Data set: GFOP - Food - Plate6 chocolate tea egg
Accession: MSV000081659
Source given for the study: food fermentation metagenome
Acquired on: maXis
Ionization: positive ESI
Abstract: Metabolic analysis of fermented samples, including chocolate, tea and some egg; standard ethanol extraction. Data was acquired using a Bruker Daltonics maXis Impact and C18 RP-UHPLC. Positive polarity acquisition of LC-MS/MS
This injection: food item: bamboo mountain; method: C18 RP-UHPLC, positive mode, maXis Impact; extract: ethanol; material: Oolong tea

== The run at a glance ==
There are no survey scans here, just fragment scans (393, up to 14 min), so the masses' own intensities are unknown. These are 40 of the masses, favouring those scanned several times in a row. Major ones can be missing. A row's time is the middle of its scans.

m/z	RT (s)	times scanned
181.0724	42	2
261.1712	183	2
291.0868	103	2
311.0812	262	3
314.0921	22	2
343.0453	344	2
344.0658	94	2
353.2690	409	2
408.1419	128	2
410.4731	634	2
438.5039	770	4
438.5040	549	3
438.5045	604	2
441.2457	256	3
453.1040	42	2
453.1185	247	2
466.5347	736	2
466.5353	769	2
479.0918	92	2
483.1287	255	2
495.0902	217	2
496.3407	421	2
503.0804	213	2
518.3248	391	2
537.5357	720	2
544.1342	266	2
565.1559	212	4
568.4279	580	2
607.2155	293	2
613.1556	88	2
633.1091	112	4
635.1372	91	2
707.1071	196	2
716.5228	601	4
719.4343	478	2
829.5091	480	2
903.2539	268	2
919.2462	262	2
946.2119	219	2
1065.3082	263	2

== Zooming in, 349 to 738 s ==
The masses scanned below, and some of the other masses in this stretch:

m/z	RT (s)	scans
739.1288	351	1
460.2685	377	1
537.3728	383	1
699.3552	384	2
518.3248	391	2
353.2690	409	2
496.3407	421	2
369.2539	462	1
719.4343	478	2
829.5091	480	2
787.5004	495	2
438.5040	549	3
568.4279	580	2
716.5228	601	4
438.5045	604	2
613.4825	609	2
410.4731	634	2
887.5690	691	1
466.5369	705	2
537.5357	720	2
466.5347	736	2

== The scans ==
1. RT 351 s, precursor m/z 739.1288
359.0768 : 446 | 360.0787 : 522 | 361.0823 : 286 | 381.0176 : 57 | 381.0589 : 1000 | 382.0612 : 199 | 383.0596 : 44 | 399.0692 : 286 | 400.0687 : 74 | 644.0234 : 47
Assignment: C36H28NaO16+; most likely C18H14O8 as [2M+Na]+. No structure assigned. This ion alone may not settle the call. Confidence 0.90.
Peaks: 359.0768: C18H15O8+ | 381.0589: C18H14NaO8+ | 383.0596: C14H16NaO11+ | 399.0692: C18H16NaO9+

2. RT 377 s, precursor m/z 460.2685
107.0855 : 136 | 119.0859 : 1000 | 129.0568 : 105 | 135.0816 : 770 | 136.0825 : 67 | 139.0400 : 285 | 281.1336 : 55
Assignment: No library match. No formula scored well. Small ions: 119.0859 C9H11+, 107.0855 C8H11+.

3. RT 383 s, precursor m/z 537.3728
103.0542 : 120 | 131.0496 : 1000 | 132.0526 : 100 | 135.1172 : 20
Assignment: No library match. Tentative formulas, best first: C38H49O2+ 0.70. Under C38H49O2+: assigned product ions: 131.0496 C9H7O+, 103.0542 C8H7+.

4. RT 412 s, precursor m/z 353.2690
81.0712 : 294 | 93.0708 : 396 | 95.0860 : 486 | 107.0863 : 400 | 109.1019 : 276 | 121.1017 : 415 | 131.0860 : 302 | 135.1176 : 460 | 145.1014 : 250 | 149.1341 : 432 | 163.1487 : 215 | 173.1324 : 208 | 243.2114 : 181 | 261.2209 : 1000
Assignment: Tentatively the lipid MG 18:3 (C21H36O4, [M+H]+). Confidence 0.57.
Peaks: 93.0708: C7H9+ | 95.0860: C7H11+ | 107.0863: C8H11+ | 109.1019: C8H13+ | 121.1017: C9H13+ | 131.0860: C10H11+ | 135.1176: C10H15+ | 145.1014: C11H13+ | 163.1487: C12H19+ | 173.1324: C13H17+ | 243.2114: C18H27+ | 261.2209: C18H29O+

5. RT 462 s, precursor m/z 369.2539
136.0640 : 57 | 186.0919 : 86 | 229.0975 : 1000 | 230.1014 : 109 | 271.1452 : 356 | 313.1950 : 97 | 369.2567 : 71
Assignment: Likely 1-tert-butyl-3-[4-phenoxy-2,6-di(propan-2-yl)phenyl]urea, CC(C)c1cc(Oc2ccccc2)cc(C(C)C)c1NC(=O)NC(C)(C)C (C23H32N2O2, [M+H]+). Confidence 0.75. Likely class: Benzene and substituted derivatives.
Structure candidates for C23H32N2O2 [M+H]+, most likely first: 1-tert-butyl-3-[4-phenoxy-2,6-di(propan-2-yl)phenyl]urea, CC(C)c1cc(Oc2ccccc2)cc(C(C)C)c1NC(=O)NC(C)(C)C 0.75 | other 0.25
Peaks: 186.0919: C12H12NO+ | 229.0975: C13H13N2O2+ | 271.1452: C16H19N2O2+ | 369.2567: precursor

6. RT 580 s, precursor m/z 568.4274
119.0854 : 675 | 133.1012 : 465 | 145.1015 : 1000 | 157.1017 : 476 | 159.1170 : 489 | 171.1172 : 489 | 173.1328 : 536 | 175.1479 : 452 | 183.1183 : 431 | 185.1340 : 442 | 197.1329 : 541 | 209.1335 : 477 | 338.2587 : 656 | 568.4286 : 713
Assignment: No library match. No formula scored well. Small ions: 173.1328 C13H17+, 171.1172 C13H15+, 159.1170 C12H15+, 157.1017 C12H13+, 145.1015 C11H13+, 133.1012 C10H13+, 119.0854 C9H11+.

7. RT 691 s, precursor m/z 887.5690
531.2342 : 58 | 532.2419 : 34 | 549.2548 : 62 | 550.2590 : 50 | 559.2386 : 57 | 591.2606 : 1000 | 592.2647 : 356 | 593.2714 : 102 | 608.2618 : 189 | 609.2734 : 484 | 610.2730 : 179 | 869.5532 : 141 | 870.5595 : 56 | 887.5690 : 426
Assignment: Best ion formula, uncertain: C55H75N4O6+. This spectrum alone may not be enough to confirm it. Confidence 0.71.
Structure candidates for C55H74N4O6 [M+H]+, most likely first: Bacteriochlorophyll B, CC=C1c2cc3[nH]c4c(c3C)C(=O)C(C(=O)OC)c4c3nc(cc4[nH]c(cc(n2)C1C)c(C(C)=O)c4C)C(C)C3CCC(=O)OCC=C(C)CCCC(C)CCCC(C)CCCC(C)C 0.12 | C=Cc1c2[nH]c(c1C)C=C1NC(=C3c4[nH]c(c(C)c4C(=O)C3C(=O)OC)C=c3[nH]c(c(C=O)c3CC)=C2)C(CCC(=O)OCC=C(C)CCCC(C)CCCC(C)CCCC(C)C)C1C 0.04 | other 0.84
Peaks: 550.2590: C35H36NO5+ | 591.2606: C35H35N4O5+ | 609.2734: C35H37N4O6+ | 887.5690: precursor

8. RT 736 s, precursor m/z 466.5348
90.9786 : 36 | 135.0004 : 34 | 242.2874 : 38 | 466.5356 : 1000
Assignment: Best ion formula, uncertain: C32H68N+.

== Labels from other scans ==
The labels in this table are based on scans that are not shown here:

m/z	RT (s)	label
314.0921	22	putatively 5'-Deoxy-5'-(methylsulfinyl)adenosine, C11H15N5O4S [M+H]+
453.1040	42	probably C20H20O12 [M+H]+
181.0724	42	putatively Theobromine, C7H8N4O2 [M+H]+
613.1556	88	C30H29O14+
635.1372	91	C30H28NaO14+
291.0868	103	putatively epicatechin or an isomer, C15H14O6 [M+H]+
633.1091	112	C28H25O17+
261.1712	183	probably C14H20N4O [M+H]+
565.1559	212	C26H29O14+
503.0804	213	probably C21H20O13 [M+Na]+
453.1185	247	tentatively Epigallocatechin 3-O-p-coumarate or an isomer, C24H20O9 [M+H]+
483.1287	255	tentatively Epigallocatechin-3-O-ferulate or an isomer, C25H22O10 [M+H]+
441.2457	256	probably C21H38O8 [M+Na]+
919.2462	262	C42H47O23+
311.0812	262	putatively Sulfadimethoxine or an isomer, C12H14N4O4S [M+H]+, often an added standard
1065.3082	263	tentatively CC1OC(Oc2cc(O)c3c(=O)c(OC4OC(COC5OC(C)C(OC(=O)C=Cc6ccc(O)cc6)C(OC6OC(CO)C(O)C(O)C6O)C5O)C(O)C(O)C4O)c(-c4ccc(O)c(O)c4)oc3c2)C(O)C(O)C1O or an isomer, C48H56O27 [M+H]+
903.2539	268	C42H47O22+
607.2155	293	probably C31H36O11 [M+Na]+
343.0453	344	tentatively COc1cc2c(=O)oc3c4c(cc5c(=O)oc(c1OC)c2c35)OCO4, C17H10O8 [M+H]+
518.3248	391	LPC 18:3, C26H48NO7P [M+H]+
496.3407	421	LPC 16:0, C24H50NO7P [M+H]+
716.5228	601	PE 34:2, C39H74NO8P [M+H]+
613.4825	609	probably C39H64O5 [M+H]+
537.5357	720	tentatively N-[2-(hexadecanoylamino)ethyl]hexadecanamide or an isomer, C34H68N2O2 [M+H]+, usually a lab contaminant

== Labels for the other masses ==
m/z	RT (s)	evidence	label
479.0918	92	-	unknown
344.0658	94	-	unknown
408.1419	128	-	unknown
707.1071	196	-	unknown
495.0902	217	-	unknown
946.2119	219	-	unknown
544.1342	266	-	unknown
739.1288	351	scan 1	probably C18H14O8 [2M+Na]+
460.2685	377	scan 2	unknown
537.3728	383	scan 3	unknown
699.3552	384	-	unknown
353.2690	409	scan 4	tentatively MG 18:3, C21H36O4 [M+H]+
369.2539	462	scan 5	likely 1-tert-butyl-3-[4-phenoxy-2,6-di(propan-2-yl)phenyl]urea, C23H32N2O2 [M+H]+
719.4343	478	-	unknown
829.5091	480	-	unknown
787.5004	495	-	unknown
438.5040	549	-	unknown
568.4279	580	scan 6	unknown
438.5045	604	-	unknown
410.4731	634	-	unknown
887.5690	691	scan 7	tentatively C55H75N4O6+
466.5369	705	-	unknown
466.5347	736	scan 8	tentatively C32H68N+
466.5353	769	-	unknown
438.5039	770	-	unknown